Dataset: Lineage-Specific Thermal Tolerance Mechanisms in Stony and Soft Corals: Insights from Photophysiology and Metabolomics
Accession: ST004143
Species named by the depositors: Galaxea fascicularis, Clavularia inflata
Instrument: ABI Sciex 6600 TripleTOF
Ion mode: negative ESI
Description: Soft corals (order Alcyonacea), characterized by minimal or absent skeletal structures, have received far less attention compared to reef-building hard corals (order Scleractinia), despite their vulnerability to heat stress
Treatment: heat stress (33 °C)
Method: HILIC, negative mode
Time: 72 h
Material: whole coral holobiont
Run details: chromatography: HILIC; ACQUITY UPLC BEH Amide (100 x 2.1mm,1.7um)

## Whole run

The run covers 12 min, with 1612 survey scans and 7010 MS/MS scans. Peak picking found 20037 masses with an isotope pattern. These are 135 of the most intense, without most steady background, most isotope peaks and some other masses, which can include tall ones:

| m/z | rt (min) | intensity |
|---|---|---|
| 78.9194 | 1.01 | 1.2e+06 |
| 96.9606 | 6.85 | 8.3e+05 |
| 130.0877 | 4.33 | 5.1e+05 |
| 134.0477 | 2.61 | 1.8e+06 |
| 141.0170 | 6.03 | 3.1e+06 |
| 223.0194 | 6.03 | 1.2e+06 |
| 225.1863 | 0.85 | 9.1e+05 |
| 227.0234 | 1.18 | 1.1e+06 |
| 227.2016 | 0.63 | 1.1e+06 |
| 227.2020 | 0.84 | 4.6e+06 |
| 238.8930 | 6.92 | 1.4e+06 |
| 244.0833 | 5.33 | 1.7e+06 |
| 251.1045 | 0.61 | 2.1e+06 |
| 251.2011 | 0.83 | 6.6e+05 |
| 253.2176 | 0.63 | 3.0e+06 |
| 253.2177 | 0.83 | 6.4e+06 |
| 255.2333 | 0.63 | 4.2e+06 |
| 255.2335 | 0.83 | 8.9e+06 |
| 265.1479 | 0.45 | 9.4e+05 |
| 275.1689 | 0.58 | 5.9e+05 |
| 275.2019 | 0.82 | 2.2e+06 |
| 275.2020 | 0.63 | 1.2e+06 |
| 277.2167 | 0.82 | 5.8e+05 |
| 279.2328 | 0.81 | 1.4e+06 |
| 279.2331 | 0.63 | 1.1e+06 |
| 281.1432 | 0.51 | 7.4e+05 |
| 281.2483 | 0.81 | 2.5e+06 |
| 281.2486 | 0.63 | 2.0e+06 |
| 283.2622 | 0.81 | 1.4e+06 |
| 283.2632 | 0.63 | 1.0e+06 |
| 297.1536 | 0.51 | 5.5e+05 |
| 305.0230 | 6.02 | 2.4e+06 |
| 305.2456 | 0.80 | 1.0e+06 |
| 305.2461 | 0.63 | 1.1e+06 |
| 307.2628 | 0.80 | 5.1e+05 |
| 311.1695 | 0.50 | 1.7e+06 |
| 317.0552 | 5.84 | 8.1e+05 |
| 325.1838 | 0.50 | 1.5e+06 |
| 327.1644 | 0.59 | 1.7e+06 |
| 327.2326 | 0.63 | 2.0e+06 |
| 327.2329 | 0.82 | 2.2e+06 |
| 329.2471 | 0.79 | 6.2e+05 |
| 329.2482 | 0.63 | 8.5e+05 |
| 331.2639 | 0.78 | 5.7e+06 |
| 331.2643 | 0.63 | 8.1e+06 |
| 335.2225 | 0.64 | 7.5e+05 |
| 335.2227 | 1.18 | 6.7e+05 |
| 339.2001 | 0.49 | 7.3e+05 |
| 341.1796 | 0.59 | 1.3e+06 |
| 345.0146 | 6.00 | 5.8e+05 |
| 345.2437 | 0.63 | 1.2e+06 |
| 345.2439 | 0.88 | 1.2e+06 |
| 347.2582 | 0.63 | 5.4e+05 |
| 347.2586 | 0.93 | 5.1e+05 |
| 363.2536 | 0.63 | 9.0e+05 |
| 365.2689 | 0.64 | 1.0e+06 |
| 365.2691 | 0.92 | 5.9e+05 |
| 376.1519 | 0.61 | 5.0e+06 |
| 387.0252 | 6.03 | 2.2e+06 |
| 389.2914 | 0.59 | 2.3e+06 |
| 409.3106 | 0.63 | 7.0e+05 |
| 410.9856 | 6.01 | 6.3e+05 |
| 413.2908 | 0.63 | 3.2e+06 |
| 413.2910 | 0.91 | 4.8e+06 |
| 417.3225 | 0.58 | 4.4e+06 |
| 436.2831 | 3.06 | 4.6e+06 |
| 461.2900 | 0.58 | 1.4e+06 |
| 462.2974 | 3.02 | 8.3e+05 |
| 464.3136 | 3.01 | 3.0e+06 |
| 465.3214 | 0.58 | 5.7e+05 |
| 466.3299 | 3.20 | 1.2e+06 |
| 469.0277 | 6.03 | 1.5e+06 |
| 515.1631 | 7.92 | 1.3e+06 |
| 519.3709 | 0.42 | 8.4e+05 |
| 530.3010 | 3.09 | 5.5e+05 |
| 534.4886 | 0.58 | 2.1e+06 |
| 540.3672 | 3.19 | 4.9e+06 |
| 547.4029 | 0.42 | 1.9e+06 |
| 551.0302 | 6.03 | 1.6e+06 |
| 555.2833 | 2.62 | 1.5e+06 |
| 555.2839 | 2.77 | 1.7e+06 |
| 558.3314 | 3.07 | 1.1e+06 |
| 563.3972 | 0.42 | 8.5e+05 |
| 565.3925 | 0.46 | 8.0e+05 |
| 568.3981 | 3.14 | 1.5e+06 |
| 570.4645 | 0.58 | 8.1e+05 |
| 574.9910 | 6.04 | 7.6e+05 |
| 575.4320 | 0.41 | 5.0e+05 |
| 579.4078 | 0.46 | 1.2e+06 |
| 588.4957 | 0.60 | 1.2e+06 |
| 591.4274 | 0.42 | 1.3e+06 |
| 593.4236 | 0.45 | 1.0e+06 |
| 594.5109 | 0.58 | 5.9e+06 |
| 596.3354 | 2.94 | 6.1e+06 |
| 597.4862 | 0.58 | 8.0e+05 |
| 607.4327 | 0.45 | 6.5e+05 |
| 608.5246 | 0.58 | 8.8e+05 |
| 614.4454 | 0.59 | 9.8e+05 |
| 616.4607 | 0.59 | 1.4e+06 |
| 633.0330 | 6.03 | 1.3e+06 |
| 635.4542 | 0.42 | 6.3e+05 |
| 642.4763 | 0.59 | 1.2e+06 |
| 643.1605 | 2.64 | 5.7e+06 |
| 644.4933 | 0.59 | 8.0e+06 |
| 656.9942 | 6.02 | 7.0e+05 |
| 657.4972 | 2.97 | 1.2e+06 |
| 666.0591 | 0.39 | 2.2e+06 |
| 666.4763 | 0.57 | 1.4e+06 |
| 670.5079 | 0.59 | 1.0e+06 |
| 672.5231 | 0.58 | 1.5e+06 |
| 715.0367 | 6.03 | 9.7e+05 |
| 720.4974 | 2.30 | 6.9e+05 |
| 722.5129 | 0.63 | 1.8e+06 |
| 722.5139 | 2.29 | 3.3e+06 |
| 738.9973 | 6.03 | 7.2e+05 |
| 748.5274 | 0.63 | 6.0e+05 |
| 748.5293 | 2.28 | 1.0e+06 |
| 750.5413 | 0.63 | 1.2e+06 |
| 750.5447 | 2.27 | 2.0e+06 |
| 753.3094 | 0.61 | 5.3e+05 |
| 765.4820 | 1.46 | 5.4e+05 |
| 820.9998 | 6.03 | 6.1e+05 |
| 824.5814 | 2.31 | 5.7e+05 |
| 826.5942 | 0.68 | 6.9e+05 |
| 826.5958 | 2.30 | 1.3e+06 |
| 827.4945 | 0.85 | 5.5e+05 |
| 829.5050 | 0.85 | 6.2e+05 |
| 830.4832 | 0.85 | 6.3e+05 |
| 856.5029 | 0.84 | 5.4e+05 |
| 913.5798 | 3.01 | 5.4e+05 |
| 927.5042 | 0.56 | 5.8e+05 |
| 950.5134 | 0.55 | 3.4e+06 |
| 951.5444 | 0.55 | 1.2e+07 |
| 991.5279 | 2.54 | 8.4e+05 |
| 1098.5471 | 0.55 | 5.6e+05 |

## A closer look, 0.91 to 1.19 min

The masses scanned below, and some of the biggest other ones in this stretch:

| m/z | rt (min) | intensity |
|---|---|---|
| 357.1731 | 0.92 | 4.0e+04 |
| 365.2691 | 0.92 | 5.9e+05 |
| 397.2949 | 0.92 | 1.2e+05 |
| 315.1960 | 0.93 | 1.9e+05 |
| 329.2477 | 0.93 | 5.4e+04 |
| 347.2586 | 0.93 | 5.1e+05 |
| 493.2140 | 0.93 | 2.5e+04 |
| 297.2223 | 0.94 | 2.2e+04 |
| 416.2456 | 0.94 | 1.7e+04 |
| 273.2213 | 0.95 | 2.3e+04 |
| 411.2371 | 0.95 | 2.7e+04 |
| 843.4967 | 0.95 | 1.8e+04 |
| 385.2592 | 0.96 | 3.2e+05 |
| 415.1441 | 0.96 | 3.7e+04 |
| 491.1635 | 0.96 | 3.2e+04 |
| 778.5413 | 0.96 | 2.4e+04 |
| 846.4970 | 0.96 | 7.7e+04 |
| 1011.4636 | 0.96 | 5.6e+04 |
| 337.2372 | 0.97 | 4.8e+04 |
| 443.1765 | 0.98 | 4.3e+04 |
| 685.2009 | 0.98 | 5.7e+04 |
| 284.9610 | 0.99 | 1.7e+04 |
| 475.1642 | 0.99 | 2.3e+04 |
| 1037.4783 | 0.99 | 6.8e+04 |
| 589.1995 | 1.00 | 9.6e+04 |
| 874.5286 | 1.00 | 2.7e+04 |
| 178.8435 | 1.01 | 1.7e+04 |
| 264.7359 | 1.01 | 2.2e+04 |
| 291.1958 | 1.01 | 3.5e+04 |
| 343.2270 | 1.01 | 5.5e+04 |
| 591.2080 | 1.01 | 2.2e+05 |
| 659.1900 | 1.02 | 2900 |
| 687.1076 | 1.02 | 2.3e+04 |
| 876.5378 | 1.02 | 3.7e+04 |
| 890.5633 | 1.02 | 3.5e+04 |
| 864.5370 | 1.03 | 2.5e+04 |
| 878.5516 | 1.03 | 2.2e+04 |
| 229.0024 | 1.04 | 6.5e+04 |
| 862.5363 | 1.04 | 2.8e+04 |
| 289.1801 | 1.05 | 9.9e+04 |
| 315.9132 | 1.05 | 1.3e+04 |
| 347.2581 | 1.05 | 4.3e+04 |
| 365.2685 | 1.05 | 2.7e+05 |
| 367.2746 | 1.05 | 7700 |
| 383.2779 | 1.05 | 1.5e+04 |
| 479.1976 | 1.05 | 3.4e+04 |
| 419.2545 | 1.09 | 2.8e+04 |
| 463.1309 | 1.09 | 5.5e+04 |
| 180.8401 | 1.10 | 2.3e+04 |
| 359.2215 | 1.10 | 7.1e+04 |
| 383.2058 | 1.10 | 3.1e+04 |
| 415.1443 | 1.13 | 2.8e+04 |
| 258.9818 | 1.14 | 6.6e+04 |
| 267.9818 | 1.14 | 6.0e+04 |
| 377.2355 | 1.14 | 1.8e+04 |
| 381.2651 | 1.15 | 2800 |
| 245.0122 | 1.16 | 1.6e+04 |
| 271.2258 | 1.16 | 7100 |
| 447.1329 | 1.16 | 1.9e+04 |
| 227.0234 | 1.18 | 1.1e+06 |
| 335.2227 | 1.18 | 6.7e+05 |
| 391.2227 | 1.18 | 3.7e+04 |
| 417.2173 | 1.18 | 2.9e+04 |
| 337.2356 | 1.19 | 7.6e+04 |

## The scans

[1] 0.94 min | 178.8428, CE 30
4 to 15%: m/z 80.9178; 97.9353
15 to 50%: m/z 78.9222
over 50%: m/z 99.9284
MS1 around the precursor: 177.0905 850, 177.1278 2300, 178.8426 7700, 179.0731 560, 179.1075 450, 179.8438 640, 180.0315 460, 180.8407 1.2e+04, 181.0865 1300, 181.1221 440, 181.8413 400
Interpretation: Likely inorganic or metal-containing ion. Estimated probability 0.80.

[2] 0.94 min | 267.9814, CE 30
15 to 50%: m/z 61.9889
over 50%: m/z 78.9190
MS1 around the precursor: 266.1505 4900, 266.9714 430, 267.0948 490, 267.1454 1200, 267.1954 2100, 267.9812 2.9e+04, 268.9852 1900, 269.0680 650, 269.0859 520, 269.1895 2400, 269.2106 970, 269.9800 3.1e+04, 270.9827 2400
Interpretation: Likely inorganic or metal-containing ion. Estimated probability 0.80.

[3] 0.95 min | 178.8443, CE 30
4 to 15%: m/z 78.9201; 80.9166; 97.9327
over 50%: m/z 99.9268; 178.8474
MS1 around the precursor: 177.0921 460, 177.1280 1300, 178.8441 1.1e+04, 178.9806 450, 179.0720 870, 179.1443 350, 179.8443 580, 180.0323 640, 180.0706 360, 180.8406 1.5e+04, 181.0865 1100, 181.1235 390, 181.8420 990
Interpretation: Likely inorganic or metal-containing ion. Estimated probability 0.80.

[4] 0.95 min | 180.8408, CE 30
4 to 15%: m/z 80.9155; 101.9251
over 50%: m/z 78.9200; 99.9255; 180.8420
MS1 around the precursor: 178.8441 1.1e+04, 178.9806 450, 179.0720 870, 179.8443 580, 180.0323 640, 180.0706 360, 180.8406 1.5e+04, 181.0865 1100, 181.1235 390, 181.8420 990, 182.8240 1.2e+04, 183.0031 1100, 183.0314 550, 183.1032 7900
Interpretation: Likely inorganic or metal-containing ion. This scan alone may not settle the call. Estimated probability 0.78.

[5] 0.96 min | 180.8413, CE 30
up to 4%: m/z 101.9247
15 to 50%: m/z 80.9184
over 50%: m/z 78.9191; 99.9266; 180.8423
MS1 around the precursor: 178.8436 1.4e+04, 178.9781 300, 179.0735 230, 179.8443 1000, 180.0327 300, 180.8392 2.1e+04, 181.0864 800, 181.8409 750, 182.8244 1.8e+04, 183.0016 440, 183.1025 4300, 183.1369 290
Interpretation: Likely inorganic or metal-containing ion. This scan alone may not settle the call. Estimated probability 0.78.

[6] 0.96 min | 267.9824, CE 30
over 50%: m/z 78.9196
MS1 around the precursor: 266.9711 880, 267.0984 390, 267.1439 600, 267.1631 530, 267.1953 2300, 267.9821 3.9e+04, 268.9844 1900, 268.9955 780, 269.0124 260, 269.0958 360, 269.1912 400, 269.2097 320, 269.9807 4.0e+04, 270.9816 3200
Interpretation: Likely inorganic or metal-containing ion. Estimated probability 0.80.

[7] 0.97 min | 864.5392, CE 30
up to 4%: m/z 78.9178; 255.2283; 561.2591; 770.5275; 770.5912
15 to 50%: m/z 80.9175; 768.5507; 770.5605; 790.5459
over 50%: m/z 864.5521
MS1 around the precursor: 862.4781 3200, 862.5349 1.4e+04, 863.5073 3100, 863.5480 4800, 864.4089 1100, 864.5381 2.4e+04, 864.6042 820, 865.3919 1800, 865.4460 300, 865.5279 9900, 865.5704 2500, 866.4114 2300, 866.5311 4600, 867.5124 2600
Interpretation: Tentative composition C45H78F3NO9P-. Another ion of the same compound would help confirm this.

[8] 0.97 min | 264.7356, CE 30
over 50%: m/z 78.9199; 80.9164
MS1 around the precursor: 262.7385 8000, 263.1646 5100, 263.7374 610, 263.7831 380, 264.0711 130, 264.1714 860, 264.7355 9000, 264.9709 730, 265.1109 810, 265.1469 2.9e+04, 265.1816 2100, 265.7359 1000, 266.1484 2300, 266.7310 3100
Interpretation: Likely inorganic or metal-containing ion. Estimated probability 0.80. The spectrum may be mixed.

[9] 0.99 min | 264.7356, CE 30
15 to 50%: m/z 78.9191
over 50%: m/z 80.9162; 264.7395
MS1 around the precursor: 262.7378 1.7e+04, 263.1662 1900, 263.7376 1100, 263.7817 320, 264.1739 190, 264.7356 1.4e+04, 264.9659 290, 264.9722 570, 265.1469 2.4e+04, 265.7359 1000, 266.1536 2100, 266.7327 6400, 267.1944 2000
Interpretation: Likely inorganic or metal-containing ion. Estimated probability 0.80. The spectrum may be mixed.

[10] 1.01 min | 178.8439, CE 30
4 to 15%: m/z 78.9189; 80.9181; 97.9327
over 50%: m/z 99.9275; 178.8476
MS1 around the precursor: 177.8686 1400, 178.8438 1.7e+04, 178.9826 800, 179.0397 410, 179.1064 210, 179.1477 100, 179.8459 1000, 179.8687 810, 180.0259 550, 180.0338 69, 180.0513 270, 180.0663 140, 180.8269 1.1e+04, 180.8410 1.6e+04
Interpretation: Likely inorganic or metal-containing ion. Estimated probability 0.80.

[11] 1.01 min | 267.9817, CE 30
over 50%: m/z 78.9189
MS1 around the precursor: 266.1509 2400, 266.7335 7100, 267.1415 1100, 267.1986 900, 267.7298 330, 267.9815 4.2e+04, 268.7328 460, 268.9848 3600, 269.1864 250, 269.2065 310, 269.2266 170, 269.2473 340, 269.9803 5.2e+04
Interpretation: Likely inorganic or metal-containing ion. Estimated probability 0.80.

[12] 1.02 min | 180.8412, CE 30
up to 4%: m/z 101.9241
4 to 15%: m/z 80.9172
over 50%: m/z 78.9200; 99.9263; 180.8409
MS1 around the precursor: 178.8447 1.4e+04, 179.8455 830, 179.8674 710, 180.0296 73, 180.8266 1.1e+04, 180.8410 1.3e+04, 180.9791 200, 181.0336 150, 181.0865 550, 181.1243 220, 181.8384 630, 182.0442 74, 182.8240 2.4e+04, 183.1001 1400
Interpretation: Likely inorganic or metal-containing ion. This scan alone may not settle the call. Estimated probability 0.78.

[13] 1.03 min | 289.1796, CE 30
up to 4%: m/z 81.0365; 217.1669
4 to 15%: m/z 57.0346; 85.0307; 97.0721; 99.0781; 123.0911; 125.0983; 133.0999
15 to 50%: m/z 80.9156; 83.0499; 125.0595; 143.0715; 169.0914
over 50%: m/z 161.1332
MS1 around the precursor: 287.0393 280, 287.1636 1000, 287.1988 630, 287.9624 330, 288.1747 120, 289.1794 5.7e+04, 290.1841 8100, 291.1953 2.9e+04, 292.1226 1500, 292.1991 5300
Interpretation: The ion is C18H25O3-. This scan alone may not settle the call. Estimated probability 0.94.
Peaks: 57.0346 C3H5O-; 83.0499 C5H7O-; 125.0983 C8H13O- (C10H12O2 lost); 143.0715 C7H11O3- (C11H14 lost); 161.1332 C12H17- (C6H8O3 lost)

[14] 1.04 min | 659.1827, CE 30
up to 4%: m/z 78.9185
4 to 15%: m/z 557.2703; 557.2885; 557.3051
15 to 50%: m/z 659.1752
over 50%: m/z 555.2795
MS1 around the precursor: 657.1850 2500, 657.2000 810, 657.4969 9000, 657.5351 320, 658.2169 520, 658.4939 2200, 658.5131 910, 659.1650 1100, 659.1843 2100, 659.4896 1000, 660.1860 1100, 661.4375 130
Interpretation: Tentative composition C28H35O18-.

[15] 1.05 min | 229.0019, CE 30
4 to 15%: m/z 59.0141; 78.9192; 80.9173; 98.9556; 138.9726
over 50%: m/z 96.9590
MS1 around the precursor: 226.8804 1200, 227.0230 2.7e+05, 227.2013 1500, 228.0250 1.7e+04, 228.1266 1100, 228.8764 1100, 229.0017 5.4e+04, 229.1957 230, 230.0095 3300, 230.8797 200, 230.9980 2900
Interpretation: C5H9O8S-; most likely C5H10O8S as [M-H]-. No structure assigned. Estimated probability 0.99.
Structure candidates for C5H10O8S [M-H]-, most likely first: O=S(=O)(O)OCC1OC(O)C(O)C1O: 0.29; O=C(CO)C(O)C(O)COS(=O)(=O)O (in silico): 0.08; O=S(=O)(O)OC1OC(CO)C(O)C1O: 0.04; other: 0.59
Peaks: 59.0141 C2H3O2- (C3H6O6S lost); 96.9590 HO4S- (C5H8O4 lost)

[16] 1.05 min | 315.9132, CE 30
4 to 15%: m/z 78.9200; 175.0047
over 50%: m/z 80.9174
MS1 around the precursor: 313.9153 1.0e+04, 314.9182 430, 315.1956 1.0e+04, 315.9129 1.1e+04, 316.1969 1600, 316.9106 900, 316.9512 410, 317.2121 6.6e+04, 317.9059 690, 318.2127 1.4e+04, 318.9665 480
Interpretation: Likely inorganic or metal-containing ion. Estimated probability 0.80.

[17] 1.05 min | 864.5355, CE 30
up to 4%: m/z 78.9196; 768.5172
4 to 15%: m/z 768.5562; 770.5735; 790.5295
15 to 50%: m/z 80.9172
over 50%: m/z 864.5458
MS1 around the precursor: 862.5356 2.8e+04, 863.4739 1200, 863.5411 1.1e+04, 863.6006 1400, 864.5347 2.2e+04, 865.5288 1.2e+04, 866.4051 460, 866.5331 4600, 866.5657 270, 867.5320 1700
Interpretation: Tentative composition C45H78F3NO9P-. Another ion of the same compound would help confirm this.

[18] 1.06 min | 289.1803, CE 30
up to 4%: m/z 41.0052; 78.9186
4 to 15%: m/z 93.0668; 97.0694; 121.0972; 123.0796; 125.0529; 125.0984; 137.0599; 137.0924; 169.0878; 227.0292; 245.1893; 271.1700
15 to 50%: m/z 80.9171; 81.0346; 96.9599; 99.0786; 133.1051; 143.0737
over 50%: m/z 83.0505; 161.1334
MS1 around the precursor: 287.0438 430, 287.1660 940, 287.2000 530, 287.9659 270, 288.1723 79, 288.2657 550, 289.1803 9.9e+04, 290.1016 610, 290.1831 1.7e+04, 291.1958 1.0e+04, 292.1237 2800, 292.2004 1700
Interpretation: The ion is C18H25O3-. This scan alone may not settle the call. Estimated probability 0.94.
Peaks: 81.0346 C5H5O-; 83.0505 C5H7O-; 137.0599 C8H9O2- (C10H16O lost); 161.1334 C12H17- (C6H8O3 lost); 169.0878 C9H13O3- (C9H12 lost); 245.1893 C17H25O- (CO2 lost); 271.1700 C18H23O2- (H2O lost)

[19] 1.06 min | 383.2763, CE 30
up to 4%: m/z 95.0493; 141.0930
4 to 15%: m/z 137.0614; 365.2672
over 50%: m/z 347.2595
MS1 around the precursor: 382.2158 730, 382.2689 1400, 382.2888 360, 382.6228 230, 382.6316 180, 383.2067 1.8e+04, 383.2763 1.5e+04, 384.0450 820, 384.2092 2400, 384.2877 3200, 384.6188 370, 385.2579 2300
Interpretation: C22H39O5-; most likely C22H40O5 as [M-H]-. No structure assigned. Estimated probability 0.90. Likely class: Fatty Acyls. The spectrum may be mixed.
Structure candidates for C22H40O5 [M-H]-, most likely first: CCCCC(C)(O)CC=CC1C(O)CC(=O)C1CCCCCCC(O)CO: 0.07; CCCCC(C)CC(O)CCC1C(O)CC(=O)C1CCCCCCC(=O)O (in silico): 0.04; other: 0.89
Peaks: 137.0614 C8H9O2-; 347.2595 C22H35O3- (2 H2O lost); 365.2672 C22H37O4- (H2O lost)

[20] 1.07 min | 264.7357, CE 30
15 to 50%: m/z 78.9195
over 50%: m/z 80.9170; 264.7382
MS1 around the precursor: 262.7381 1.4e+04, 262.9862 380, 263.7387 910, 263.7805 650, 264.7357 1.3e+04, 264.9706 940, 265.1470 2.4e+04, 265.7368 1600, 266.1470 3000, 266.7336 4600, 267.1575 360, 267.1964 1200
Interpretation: Likely inorganic or metal-containing ion. Estimated probability 0.80. The spectrum may be mixed.

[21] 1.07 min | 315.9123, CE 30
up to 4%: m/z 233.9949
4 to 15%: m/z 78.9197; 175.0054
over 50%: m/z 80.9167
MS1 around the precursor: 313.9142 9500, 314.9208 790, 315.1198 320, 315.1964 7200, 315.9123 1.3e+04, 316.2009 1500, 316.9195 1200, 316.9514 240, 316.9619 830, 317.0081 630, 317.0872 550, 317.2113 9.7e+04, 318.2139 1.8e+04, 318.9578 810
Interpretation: Likely inorganic or metal-containing ion. Estimated probability 0.80.

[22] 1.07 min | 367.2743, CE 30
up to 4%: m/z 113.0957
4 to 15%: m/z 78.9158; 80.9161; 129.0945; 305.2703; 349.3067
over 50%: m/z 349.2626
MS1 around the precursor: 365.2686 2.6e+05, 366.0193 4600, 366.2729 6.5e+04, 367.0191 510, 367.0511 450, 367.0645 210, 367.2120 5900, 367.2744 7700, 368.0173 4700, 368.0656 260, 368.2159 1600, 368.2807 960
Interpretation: Tentative composition C22H37O4-. What was isolated is the M+2 isotope of that ion.

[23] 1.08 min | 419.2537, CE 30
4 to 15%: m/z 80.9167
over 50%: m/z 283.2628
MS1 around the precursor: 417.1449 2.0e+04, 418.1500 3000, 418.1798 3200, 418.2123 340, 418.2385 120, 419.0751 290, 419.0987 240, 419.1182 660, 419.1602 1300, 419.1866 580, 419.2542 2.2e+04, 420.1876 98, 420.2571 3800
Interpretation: Tentative composition C21H40O6P-. Estimated probability 0.67.
Structure candidates for C21H41O6P [M-H]-, most likely first: CPA(18:0/0:0), CCCCCCCCCCCCCCCCCC(=O)OCC1COP(=O)(O)O1: 0.46; other: 0.54
Peaks: 283.2628 C18H35O2- (C3H5O4P lost)

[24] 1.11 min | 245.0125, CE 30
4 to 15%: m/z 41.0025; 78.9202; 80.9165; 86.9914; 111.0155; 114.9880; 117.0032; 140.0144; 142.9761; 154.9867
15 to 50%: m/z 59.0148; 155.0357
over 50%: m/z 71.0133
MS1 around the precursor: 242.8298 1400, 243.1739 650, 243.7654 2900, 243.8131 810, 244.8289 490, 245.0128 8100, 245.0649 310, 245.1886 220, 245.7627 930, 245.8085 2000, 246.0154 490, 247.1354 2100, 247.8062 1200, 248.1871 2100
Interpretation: Tentative composition C9H9O6S-. Estimated probability 0.51.
Peaks: 41.0025 C2HO-; 59.0148 C2H3O2- (C7H6O4S lost); 71.0133 C3H3O2- (C6H6O4S lost); 86.9914 C3H3OS- (C6H6O5 lost); 155.0357 C7H7O4- (C2H2O2S lost)

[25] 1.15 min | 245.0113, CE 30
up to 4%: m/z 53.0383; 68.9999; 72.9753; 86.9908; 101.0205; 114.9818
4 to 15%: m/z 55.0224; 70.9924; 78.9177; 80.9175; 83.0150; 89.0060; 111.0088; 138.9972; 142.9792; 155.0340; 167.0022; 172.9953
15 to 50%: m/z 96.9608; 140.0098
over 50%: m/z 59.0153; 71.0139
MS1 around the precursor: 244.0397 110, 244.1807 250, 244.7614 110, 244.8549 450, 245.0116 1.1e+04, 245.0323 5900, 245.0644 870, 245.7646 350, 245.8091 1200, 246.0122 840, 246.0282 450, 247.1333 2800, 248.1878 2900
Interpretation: Small ions: 111.0088 C5H3O3-, 71.0139 C3H3O2-. No confident formula. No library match.

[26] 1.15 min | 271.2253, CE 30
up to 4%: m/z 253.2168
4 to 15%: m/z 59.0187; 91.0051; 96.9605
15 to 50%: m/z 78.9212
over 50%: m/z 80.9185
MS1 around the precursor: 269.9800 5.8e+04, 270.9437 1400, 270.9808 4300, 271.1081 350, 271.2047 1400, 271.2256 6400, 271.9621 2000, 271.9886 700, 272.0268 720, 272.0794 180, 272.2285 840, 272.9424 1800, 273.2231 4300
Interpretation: Tentative composition C16H31O3-. This scan alone may not settle the call. Some main peaks are unassigned, so the spectrum may be mixed. The spectrum may be mixed.

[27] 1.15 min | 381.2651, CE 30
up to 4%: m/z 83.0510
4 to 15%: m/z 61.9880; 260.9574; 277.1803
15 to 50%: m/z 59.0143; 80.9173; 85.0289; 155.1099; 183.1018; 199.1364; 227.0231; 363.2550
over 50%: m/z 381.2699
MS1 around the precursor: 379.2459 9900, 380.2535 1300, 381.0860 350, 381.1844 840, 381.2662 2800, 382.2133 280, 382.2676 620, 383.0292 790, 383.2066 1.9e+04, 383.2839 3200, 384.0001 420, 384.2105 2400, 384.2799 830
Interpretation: Losses from the precursor: H2O to 363.2550. Small ions: 85.0289 C4H5O2-, 83.0510 C5H7O-, 59.0143 C2H3O2-. No confident formula. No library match.

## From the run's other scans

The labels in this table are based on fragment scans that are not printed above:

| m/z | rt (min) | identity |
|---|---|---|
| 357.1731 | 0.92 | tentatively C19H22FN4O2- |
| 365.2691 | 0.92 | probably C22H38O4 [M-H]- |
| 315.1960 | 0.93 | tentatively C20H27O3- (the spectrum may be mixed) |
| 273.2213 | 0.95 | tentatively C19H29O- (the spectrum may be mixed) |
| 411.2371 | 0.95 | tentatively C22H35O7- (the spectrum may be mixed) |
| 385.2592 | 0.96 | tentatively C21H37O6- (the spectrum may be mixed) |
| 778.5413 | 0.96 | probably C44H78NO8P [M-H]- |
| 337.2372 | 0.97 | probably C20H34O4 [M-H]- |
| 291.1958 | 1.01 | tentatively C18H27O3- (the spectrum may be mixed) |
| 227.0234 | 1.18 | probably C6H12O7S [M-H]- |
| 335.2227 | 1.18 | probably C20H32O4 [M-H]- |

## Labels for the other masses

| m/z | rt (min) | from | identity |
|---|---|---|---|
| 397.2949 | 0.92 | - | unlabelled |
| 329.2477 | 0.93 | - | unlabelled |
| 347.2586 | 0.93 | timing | probably [M-H-H2O]- of the molecule that gives 365.2691 (C22H38O4) |
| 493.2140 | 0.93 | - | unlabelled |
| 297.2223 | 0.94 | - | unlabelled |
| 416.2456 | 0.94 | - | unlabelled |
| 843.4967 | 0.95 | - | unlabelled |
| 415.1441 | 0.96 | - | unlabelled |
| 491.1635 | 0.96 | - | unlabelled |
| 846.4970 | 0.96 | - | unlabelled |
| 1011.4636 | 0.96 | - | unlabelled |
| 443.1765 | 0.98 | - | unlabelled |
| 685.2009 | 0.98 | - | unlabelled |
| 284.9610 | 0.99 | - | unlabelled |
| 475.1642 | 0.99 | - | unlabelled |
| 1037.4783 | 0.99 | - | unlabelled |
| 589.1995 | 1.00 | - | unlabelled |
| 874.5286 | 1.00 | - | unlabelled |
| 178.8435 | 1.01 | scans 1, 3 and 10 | probably an inorganic or metal-containing ion |
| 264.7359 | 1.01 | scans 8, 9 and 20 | probably an inorganic or metal-containing ion |
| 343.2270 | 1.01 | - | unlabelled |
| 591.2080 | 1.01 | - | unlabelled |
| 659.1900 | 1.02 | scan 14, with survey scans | probably an isotope peak of 657.1870, and not the ion that its scan alone suggests |
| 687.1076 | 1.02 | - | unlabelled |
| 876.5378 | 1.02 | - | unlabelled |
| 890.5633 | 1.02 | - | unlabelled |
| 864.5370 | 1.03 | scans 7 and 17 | tentatively C45H78F3NO9P- |
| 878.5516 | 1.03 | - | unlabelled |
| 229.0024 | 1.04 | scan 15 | probably C5H10O8S [M-H]- |
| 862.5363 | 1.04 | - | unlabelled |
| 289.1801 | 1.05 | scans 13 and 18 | probably C18H25O3- |
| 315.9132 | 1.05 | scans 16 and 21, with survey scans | probably an isotope peak of 313.9153 |
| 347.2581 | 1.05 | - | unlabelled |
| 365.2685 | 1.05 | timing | probably [M-H-H2O]- of the molecule that gives 383.2779 (C22H40O5) |
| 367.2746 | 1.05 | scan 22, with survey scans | probably an isotope peak of 365.2685 |
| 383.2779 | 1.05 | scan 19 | probably C22H40O5 [M-H]- (the spectrum may be mixed) |
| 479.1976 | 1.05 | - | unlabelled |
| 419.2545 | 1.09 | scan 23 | tentatively C21H40O6P- |
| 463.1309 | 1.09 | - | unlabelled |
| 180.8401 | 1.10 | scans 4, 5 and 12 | probably an inorganic or metal-containing ion |
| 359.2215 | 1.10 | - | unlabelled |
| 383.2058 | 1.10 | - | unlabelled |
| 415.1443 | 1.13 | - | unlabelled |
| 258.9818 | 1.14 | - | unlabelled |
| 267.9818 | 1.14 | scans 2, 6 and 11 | probably an inorganic or metal-containing ion |
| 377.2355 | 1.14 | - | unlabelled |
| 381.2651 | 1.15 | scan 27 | unlabelled |
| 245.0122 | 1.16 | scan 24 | tentatively C9H9O6S- |
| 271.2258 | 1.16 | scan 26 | tentatively C16H31O3- (the spectrum may be mixed) |
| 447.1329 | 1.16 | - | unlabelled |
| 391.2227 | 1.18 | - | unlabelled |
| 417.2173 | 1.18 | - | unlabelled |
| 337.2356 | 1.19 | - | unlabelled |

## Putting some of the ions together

- At 0.92 min, 2 masses probably come from one molecule, C22H38O4: 365.2691 [M-H]- and 347.2586 [M-H-H2O]-.
- At 1.05 min, 2 masses probably come from one molecule, C22H40O5: 383.2779 [M-H]- and 365.2685 [M-H-H2O]-.